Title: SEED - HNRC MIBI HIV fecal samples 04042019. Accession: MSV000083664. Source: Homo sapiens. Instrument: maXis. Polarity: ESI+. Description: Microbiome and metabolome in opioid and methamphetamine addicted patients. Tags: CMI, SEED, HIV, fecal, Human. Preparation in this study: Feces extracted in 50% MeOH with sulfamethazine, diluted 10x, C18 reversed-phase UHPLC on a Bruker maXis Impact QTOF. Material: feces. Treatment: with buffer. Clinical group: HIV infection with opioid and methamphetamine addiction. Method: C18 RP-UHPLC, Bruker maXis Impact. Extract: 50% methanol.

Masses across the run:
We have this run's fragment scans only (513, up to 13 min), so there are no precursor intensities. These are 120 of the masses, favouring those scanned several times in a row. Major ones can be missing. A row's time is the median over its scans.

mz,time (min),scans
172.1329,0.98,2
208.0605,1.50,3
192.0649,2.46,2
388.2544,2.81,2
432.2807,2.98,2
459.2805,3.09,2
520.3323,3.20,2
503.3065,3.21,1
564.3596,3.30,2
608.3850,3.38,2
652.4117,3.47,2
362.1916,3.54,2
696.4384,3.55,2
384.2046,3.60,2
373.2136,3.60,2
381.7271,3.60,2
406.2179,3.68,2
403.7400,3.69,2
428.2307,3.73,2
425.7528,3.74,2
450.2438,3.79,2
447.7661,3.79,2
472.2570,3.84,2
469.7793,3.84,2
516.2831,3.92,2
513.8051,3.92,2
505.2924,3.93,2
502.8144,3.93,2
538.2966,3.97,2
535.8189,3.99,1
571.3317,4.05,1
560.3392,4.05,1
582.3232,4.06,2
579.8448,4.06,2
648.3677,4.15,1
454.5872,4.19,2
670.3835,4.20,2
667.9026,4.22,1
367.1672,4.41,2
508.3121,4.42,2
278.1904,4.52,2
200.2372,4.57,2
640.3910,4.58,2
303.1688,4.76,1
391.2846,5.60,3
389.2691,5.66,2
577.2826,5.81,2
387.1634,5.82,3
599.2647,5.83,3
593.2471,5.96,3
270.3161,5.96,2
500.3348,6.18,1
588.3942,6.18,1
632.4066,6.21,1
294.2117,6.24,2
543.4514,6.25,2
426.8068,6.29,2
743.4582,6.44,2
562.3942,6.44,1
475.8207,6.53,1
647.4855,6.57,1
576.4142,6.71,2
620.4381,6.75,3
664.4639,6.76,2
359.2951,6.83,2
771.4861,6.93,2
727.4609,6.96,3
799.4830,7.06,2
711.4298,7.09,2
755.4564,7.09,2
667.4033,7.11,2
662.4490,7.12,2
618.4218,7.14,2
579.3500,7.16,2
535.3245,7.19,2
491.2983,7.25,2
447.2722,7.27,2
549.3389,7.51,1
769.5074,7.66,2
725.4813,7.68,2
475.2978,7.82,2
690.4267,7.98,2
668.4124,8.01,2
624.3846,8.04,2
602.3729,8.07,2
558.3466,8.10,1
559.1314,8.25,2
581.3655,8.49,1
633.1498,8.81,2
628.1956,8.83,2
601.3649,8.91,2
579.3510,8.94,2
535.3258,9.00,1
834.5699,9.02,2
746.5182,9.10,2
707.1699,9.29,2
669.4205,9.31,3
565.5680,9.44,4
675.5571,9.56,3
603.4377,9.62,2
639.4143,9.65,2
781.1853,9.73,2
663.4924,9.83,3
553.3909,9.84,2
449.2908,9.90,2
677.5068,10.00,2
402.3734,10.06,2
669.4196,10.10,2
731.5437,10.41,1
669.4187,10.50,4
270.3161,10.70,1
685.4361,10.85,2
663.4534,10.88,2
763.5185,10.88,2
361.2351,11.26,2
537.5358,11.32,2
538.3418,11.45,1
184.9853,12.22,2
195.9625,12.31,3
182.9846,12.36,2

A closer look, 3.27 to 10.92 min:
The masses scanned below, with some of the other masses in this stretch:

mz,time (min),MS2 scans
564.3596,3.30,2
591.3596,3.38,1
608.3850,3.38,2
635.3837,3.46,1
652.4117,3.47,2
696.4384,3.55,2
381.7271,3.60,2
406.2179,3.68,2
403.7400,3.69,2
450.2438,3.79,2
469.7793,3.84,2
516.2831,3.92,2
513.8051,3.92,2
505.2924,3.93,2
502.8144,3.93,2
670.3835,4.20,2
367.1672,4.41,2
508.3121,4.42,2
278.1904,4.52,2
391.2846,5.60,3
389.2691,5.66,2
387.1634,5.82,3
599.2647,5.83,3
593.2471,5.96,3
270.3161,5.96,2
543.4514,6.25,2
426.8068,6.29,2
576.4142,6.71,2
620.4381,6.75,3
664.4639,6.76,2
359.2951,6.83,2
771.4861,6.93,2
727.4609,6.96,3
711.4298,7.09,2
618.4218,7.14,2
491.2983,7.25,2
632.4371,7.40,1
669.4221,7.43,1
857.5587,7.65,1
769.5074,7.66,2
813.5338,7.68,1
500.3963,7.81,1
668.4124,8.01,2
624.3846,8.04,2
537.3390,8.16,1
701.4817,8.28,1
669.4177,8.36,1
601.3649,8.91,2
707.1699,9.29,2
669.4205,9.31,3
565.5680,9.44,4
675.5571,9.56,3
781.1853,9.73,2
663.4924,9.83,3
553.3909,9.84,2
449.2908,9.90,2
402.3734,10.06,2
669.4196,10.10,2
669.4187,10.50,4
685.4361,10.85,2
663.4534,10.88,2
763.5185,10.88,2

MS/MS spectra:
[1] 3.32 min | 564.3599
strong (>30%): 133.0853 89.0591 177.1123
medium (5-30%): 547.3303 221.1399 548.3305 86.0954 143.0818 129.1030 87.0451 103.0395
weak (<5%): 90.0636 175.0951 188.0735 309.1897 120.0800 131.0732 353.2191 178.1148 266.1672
Ion formula C24H54NO13+; adduct and structure open. Class: Organooxygen compounds.
Assigned peaks:
- 89.0591 C4H9O2+
- 103.0395 C4H7O3+
- 177.1123 C8H17O4+
- 221.1399 C13H19NO2+•
- 547.3303 C24H51O13+ (NH3 lost)

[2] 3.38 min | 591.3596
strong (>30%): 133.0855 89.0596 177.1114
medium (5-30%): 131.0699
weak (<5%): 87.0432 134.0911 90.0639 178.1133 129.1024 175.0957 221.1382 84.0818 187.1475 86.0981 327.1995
C26H54O14, seen as [M+H]+. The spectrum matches HO-PEG13-OH, OCCOCCOCCOCCOCCOCCOCCOCCOCCOCCOCCOCCOCCO (MSI level 2). Stereochemistry is not determined.
Assigned peaks:
- 87.0432 C4H7O2+
- 89.0596 C4H9O2+
- 131.0699 C6H11O3+
- 175.0957 C8H15O4+
- 177.1114 C8H17O4+
- 221.1382 C10H21O5+

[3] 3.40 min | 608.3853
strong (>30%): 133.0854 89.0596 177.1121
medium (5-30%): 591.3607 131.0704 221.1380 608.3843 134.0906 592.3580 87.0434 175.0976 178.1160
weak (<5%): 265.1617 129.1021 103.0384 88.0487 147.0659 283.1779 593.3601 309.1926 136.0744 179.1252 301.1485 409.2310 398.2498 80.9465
Elutes with scan 2, and together they fit one molecule, C26H54O14, as [M+H]+ there and [M+NH4]+ here. C26H54O14, [M+NH4]+: HO-PEG13-OH or an isomer (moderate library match). C(COCCOCCO)OCCOCCOCCOCCOCCOCCOCCOCCOCCOCCO.
Assigned peaks:
- 87.0434 C4H7O2+
- 89.0596 C4H9O2+
- 177.1121 C8H17O4+
- 221.1380 C10H21O5+
- 608.3843 precursor

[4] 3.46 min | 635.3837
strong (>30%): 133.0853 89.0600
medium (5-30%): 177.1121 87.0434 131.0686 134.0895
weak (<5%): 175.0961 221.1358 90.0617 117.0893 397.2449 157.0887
Likely HO-PEG14-OH, OCCOCCOCCOCCOCCOCCOCCOCCOCCOCCOCCOCCOCCOCCO (C28H58O15, [M+H]+). Class: Organooxygen compounds.
Candidates for C28H58O15 [M+H]+, with the chance of each:
- HO-PEG14-OH, OCCOCCOCCOCCOCCOCCOCCOCCOCCOCCOCCOCCOCCOCCO: 82%
- other: 18%
Assigned peaks:
- 87.0434 C4H7O2+
- 89.0600 C4H9O2+
- 175.0961 C8H15O4+
- 177.1121 C8H17O4+

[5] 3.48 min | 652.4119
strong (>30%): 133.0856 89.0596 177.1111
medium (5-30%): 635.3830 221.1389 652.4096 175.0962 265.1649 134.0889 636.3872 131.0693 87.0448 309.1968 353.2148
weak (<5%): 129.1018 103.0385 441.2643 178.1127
Comes out with scan 4, and together they fit one molecule, C28H58O15, as [M+H]+ there and [M+NH4]+ here. C28H58O15, [M+NH4]+: HO-PEG14-OH or an isomer (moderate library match). O(CCOCCOCCO)CCOCCOCCOCCOCCOCCOCCOCCOCCOCCOCCO.
Assigned peaks:
- 87.0448 C4H7O2+
- 89.0596 C4H9O2+
- 131.0693 C6H11O3+
- 175.0962 C8H15O4+
- 177.1111 C8H17O4+
- 221.1389 C10H21O5+
- 353.2148 C16H33O8+
- 652.4096 precursor

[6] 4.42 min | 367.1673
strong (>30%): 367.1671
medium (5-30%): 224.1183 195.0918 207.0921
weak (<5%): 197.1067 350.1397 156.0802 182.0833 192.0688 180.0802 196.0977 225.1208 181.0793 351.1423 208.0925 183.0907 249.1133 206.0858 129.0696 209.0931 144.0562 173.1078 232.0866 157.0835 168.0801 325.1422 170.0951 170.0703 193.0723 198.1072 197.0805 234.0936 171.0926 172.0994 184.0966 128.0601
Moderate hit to Rilpivirine, Cc1cc(C=CC#N)cc(C)c1Nc1ccnc(Nc2ccc(C#N)cc2)n1; C22H18N6 as [M+H]+. The formula is firmer than the structure. Class: Benzenoids > Benzene and substituted derivatives.
Assigned peaks:
- 129.0696 C10H9+
- 144.0562 C8H6N3+
- 156.0802 C11H10N+
- 168.0801 C12H10N+ (C10H9N5 lost)
- 170.0703 C10H8N3+ (C12H11N3 lost)
- 173.1078 C11H13N2+ (C11H6N4 lost)
- 180.0802 C13H10N+ (C9H9N5 lost)
- 182.0833 C12H10N2+•
- 183.0907 C12H11N2+ (C10H8N4 lost)
- 192.0688 C13H8N2+•
- 195.0918 C13H11N2+ (C9H8N4 lost)
- 197.1067 C13H13N2+ (C9H6N4 lost)
- 207.0921 C14H11N2+ (C8H8N4 lost)
- 224.1183 C14H14N3+ (C8H5N3 lost)
- 232.0866 C15H10N3+ (C7H9N3 lost)
- 249.1133 C15H13N4+ (C7H6N2 lost)
- 350.1397 C22H16N5+ (NH3 lost)
- 367.1671 precursor

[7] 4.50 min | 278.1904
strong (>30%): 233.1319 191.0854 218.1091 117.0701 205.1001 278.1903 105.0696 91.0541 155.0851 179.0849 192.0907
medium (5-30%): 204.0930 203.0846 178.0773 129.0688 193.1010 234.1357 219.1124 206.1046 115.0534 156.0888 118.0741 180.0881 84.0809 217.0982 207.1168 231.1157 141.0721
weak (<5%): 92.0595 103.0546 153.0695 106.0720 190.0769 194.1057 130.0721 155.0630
Ion formula C20H24N+; adduct and structure open. Class: Dibenzocycloheptenes.
Assigned peaks:
- 84.0809 C5H10N+ (C15H14 lost)
- 91.0541 C7H7+ (C13H17N lost)
- 105.0696 C8H9+ (C12H15N lost)
- 115.0534 C9H7+ (C11H17N lost)
- 117.0701 C9H9+ (C11H15N lost)
- 129.0688 C10H9+ (C10H15N lost)
- 155.0851 C12H11+ (C8H13N lost)
- 178.0773 C14H10+•
- 179.0849 C14H11+ (C6H13N lost)
- 191.0854 C15H11+ (C5H13N lost)
- 193.1010 C15H13+ (C5H11N lost)
- 204.0930 C16H12+•
- 205.1001 C16H13+ (C4H11N lost)
- 207.1168 C16H15+ (C4H9N lost)
- 218.1091 C17H14+•
- 233.1319 C18H17+ (C2H7N lost)
- 278.1903 precursor

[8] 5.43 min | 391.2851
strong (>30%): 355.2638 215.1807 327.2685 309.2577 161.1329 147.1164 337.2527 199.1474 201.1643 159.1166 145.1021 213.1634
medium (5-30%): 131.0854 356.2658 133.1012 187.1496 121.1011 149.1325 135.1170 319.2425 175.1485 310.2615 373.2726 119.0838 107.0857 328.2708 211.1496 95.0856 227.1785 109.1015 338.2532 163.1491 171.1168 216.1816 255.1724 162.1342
[M+H]+, C24H38O4, CC(CCC(=O)O)C1CCC2C3CCC4CC(O)CCC4(C)C3CC(=O)C12C, 12-Ketolithocholic acid [level 2] No standard was run, so an isomer is possible. Belongs to Lipids and lipid-like molecules > Steroids and steroid derivatives.
Assigned peaks:
- 95.0856 C7H11+
- 107.0857 C8H11+
- 109.1015 C8H13+
- 121.1011 C9H13+
- 131.0854 C10H11+
- 135.1170 C10H15+
- 147.1164 C11H15+
- 149.1325 C11H17+
- 159.1166 C12H15+
- 161.1329 C12H17+
- 171.1168 C13H15+
- 175.1485 C13H19+
- 199.1474 C15H19+ (C9H20O4 lost)
- 201.1643 C15H21+ (C9H18O4 lost)
- 213.1634 C16H21+ (C8H18O4 lost)
- 227.1785 C17H23+ (C7H16O4 lost)
- 309.2577 C23H33+
- 319.2425 C24H31+
- 327.2685 C23H35O+ (CH2O2 + H2O lost)
- 337.2527 C24H33O+ (3 H2O lost)
- 355.2638 C24H35O2+ (2 H2O lost)
- 373.2726 C24H37O3+ (H2O lost)

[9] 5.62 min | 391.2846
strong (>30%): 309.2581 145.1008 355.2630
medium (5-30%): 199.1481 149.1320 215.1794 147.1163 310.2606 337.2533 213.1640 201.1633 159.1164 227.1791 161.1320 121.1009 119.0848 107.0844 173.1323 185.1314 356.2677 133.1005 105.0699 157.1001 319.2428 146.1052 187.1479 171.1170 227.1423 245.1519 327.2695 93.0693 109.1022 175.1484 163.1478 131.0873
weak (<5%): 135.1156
C24H38O4, seen as [M+H]+. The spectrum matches 12-Ketolithocholic acid, CC(CCC(=O)O)C1CCC2C3CCC4CC(O)CCC4(C)C3CC(=O)C12C (MSI level 2). No standard was run, so an isomer is possible. Compound class: Lipids and lipid-like molecules / Steroids and steroid derivatives.
Assigned peaks:
- 93.0693 C7H9+
- 105.0699 C8H9+
- 107.0844 C8H11+
- 119.0848 C9H11+
- 121.1009 C9H13+
- 135.1156 C10H15+
- 145.1008 C11H13+
- 147.1163 C11H15+
- 149.1320 C11H17+
- 157.1001 C12H13+
- 159.1164 C12H15+
- 161.1320 C12H17+
- 163.1478 C12H19+
- 171.1170 C13H15+
- 173.1323 C13H17+
- 175.1484 C13H19+
- 185.1314 C14H17+
- 187.1479 C14H19+
- 199.1481 C15H19+ (C9H20O4 lost)
- 201.1633 C15H21+ (C9H18O4 lost)
- 213.1640 C16H21+ (C8H18O4 lost)
- 215.1794 C16H23+ (C8H16O4 lost)
- 227.1791 C17H23+ (C7H16O4 lost)
- 245.1519 C16H21O2+ (C8H18O2 lost)
- 309.2581 C23H33+
- 319.2428 C24H31+
- 327.2695 C23H35O+ (CH2O2 + H2O lost)
- 337.2533 C24H33O+ (3 H2O lost)
- 355.2630 C24H35O2+ (2 H2O lost)

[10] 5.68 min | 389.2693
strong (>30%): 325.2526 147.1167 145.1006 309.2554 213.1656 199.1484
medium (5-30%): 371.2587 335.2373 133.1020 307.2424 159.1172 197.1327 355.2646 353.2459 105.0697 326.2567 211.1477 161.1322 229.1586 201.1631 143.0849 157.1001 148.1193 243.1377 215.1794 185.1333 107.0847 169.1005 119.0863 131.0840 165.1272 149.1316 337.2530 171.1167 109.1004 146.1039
Ion formula C24H37O4+; adduct and structure open. Class: Steroids and steroid derivatives.
Assigned peaks:
- 105.0697 C8H9+
- 107.0847 C8H11+
- 109.1004 C8H13+
- 119.0863 C9H11+
- 143.0849 C11H11+
- 145.1006 C11H13+
- 147.1167 C11H15+
- 149.1316 C11H17+
- 157.1001 C12H13+
- 159.1172 C12H15+
- 161.1322 C12H17+
- 165.1272 C11H17O+
- 169.1005 C13H13+
- 171.1167 C13H15+
- 197.1327 C15H17+ (C9H20O4 lost)
- 199.1484 C15H19+ (C9H18O4 lost)
- 201.1631 C15H21+ (C9H16O4 lost)
- 211.1477 C16H19+ (C8H18O4 lost)
- 215.1794 C16H23+ (C8H14O4 lost)
- 229.1586 C16H21O+ (C8H16O3 lost)
- 243.1377 C16H19O2+ (C8H18O2 lost)
- 307.2424 C23H31+
- 325.2526 C23H33O+ (CH2O2 + H2O lost)
- 335.2373 C24H31O+ (3 H2O lost)
- 353.2459 C24H33O2+ (2 H2O lost)
- 371.2587 C24H35O3+ (H2O lost)

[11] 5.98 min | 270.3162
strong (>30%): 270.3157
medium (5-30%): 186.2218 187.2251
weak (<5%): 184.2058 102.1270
Ion formula C18H40N+; adduct and structure open. Class: Organonitrogen compounds.
Assigned peaks:
- 102.1270 C6H16N+ (C12H24 lost)
- 184.2058 C12H26N+ (C6H14 lost)
- 186.2218 C12H28N+ (C6H12 lost)
- 270.3157 precursor

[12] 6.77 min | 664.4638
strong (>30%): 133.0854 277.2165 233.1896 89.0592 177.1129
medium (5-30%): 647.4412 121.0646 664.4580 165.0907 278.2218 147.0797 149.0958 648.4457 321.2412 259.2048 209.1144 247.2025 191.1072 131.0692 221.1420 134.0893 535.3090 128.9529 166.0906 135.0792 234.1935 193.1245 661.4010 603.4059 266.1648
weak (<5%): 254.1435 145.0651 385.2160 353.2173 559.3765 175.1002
Ion C34H66NO11+, likely [M+NH4]+ of C34H62O11; structure open.
Candidates for C34H62O11 [M+NH4]+, with the chance of each:
- Oxtoxynol-10, CC(C)(C)CC(C)(C)c1ccc(OCCOCCOCCOCCOCCOCCOCCOCCOCCOCCO)cc1: 47%
- CCCCCCCCc1ccc(OCCOCCOCCOCCOCCOCCOCCOCCOCCOCCO)cc1: 9%
- CCCCCC(C)(C)c1ccc(OCCOCCOCCOCCOCCOCCOCCOCCOCCOCCO)cc1: 3%
- other: 41%
Assigned peaks:
- 89.0592 C4H9O2+
- 121.0646 C8H9O+
- 131.0692 C6H11O3+
- 145.0651 C10H9O+
- 147.0797 C10H11O+
- 149.0958 C10H13O+
- 165.0907 C10H13O2+
- 177.1129 C8H17O4+
- 191.1072 C12H15O2+
- 233.1896 C16H25O+
- 259.2048 C18H27O+
- 277.2165 C18H29O2+
- 321.2412 C20H33O3+
- 353.2173 C16H33O8+
- 535.3090 C26H47O11+ (C8H19N lost)
- 603.4059 C32H59O10+ (C2H7NO lost)
- 664.4580 precursor

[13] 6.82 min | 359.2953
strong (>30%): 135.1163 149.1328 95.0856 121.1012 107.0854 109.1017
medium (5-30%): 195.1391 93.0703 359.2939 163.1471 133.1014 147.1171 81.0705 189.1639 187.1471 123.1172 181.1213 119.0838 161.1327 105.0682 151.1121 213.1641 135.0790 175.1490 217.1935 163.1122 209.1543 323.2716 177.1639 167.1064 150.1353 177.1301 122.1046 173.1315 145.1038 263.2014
Ion formula C24H39O2+; adduct and structure open. Class: Steroids and steroid derivatives.
Assigned peaks:
- 81.0705 C6H9+
- 93.0703 C7H9+
- 95.0856 C7H11+
- 107.0854 C8H11+
- 109.1017 C8H13+
- 121.1012 C9H13+
- 123.1172 C9H15+
- 135.1163 C10H15+
- 147.1171 C11H15+
- 149.1328 C11H17+
- 151.1121 C10H15O+
- 161.1327 C12H17+ (C12H22O2 lost)
- 163.1122 C11H15O+ (C13H24O lost)
- 163.1471 C12H19+ (C12H20O2 lost)
- 167.1064 C10H15O2+ (C14H24 lost)
- 173.1315 C13H17+ (C11H22O2 lost)
- 177.1639 C13H21+ (C11H18O2 lost)
- 181.1213 C11H17O2+ (C13H22 lost)
- 187.1471 C14H19+ (C10H20O2 lost)
- 189.1639 C14H21+ (C10H18O2 lost)
- 209.1543 C13H21O2+ (C11H18 lost)
- 213.1641 C16H21+ (C8H18O2 lost)
- 217.1935 C16H25+ (C8H14O2 lost)
- 263.2014 C17H27O2+ (C7H12 lost)
- 323.2716 C24H35+ (2 H2O lost)
- 359.2939 precursor

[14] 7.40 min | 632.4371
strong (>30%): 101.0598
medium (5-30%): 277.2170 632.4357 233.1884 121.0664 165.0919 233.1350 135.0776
Ion C33H62NO10+, likely [M+NH4]+ of C33H58O10; structure open.
Candidates for C33H58O10 [M+NH4]+, with the chance of each:
- CCC(=O)OCCOCCOCCOCCOCCOCCOCCOCCOc1ccc(C(C)(C)CC(C)(C)C)cc1 (in silico): 8%
- CCCCCCCCc1ccc(OCCOCCOCCOCCOCCOCCOCCOCCC(=O)OCC)cc1: 3%
- other: 89%
Assigned peaks:
- 101.0598 C5H9O2+
- 233.1884 C16H25O+
- 277.2170 C18H29O2+
- 632.4357 precursor

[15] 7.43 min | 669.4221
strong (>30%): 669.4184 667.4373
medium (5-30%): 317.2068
Best ion formula, uncertain: C34H62NaO11+. This ion alone may not settle the call.

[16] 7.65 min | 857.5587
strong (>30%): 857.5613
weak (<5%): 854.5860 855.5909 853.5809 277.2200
Best ion formula, uncertain: C44H82NaO14+. This ion alone may not settle the call.

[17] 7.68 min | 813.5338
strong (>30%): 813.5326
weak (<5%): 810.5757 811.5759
Ion formula C42H78NaO13+; adduct and structure open. This ion alone may not settle the call.

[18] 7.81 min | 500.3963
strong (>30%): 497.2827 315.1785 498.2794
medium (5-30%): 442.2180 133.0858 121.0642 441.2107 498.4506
Ion formula C28H54NO6+; adduct and structure open. This scan alone may not settle the call. Much of the strong signal is not assigned to this ion.

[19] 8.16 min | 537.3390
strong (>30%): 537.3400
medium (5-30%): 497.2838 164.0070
Likely siloxane background ion. This scan alone may not settle the call.

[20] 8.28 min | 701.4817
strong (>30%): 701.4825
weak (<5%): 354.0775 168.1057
Best ion formula, uncertain: C36H70NaO11+. This ion alone may not settle the call.

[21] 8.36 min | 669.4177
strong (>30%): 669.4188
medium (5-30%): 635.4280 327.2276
Best ion formula, uncertain: C34H62NaO11+. This ion alone may not settle the call.

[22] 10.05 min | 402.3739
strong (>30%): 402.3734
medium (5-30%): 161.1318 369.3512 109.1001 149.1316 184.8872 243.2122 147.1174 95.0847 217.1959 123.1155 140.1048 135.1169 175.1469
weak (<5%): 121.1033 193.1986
Ion formula C27H48NO+; adduct and structure open. Class: Steroids and steroid derivatives.
Assigned peaks:
- 95.0847 C7H11+
- 109.1001 C8H13+
- 135.1169 C10H15+
- 147.1174 C11H15+
- 149.1316 C11H17+
- 161.1318 C12H17+
- 175.1469 C13H19+
- 217.1959 C16H25+ (C11H23NO lost)
- 402.3734 precursor

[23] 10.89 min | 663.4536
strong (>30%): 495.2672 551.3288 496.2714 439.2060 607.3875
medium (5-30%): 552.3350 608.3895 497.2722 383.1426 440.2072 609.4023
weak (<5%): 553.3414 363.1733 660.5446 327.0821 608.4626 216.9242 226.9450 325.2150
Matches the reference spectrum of Tris(2,4-di-tert-butylphenyl)phosphate. Formula C42H63O4P, ion [M+H]+, structure CC(C)(C)c1ccc(OP(=O)(Oc2ccc(C(C)(C)C)cc2C(C)(C)C)Oc2ccc(C(C)(C)C)cc2C(C)(C)C)c(C(C)(C)C)c1. (Organic acids and derivatives / Organic phosphoric acids and derivatives).
Assigned peaks:
- 495.2672 C30H40O4P+ (C12H24 lost)
- 551.3288 C34H48O4P+ (C8H16 lost)
- 607.3875 C38H56O4P+ (C4H8 lost)
- 609.4023 C38H58O4P+ (C4H6 lost)

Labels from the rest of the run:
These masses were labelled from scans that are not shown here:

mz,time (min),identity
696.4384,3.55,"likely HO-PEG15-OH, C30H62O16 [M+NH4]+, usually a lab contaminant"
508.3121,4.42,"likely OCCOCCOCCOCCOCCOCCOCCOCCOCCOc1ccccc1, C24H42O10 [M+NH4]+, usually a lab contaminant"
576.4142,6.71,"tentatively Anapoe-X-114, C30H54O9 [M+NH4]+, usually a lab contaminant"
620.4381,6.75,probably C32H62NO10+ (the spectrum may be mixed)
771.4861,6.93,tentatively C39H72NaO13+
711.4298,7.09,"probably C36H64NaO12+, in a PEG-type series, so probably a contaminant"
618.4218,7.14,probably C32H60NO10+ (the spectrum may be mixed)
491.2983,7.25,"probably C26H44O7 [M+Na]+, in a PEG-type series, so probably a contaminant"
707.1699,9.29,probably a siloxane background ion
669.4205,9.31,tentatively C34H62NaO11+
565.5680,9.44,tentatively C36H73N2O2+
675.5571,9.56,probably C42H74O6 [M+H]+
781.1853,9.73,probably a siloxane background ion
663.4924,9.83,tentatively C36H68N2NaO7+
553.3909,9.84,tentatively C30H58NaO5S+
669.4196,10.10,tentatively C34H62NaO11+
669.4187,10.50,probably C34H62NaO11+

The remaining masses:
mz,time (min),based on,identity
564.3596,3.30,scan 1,"C24H54NO13+, in a PEG-type series, so probably a contaminant"
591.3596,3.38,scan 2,"putatively HO-PEG13-OH, C26H54O14 [M+H]+, usually a lab contaminant"
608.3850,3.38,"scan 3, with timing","probably [M+NH4]+ of the molecule that gives 591.3596 (putatively HO-PEG13-OH), usually a lab contaminant"
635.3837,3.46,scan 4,"likely HO-PEG14-OH, C28H58O15 [M+H]+, usually a lab contaminant"
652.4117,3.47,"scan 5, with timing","probably [M+NH4]+ of the molecule that gives 635.3837 (likely HO-PEG14-OH), usually a lab contaminant"
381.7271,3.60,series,"probably an ethoxylated polymer, one of a series with steps of C2H4O"
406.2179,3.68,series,"probably an ethoxylated polymer, one of a series with steps of C2H4O"
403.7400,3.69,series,"probably an ethoxylated polymer, one of a series with steps of C2H4O"
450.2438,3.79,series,"probably an ethoxylated polymer, one of a series with steps of C2H4O"
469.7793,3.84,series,"probably an ethoxylated polymer, one of a series with steps of C2H4O"
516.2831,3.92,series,"probably an ethoxylated polymer, one of a series with steps of C2H4O"
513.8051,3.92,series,"probably an ethoxylated polymer, one of a series with steps of C2H4O"
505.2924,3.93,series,"probably an ethoxylated polymer, one of a series with steps of C2H4O"
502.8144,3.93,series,"probably an ethoxylated polymer, one of a series with steps of C2H4O"
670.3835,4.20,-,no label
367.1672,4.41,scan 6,"tentatively Rilpivirine or an isomer, C22H18N6 [M+H]+"
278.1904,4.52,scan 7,C20H24N+
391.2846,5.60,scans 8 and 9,"putatively 12-Ketolithocholic acid, C24H38O4 [M+H]+"
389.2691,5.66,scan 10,C24H37O4+
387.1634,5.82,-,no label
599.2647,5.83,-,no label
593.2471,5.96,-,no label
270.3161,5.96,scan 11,C18H40N+
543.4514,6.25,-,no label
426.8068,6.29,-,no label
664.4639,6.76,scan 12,probably C34H62O11 [M+NH4]+
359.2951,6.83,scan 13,C24H39O2+
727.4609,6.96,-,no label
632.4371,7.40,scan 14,probably C33H58O10 [M+NH4]+
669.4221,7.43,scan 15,tentatively C34H62NaO11+
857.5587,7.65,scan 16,tentatively C44H82NaO14+
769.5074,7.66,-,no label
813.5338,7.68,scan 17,probably C42H78NaO13+
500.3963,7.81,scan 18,probably C28H54NO6+ (the spectrum may be mixed)
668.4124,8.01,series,"probably an ethoxylated polymer, one of a series with steps of C2H4O"
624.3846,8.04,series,"probably an ethoxylated polymer, one of a series with steps of C2H4O"
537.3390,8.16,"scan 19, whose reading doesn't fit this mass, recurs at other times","no label (perhaps background, or a peak's tail)"
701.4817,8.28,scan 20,tentatively C36H70NaO11+
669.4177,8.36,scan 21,tentatively C34H62NaO11+
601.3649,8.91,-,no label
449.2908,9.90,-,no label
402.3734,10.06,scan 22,C27H48NO+
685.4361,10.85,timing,"probably [M+Na]+ of the molecule that gives 663.4534 (putatively Tris(2,4-di-tert-butylphenyl)phosphate), usually a lab contaminant"
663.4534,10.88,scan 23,"putatively Tris(2,4-di-tert-butylphenyl)phosphate, C42H63O4P [M+H]+, usually a lab contaminant"
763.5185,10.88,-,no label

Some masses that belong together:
- At 3.38 min, 2 masses probably come from one molecule, putatively HO-PEG13-OH (C26H54O14), usually a lab contaminant: 591.3596 [M+H]+ and 608.3850 [M+NH4]+.
- At 3.46 min, 2 masses probably come from one molecule, likely HO-PEG14-OH (C28H58O15), usually a lab contaminant: 635.3837 [M+H]+ and 652.4117 [M+NH4]+.
- At 10.88 min, 2 masses probably come from one molecule, putatively Tris(2,4-di-tert-butylphenyl)phosphate (C42H63O4P), usually a lab contaminant: 663.4534 [M+H]+ and 685.4361 [M+Na]+.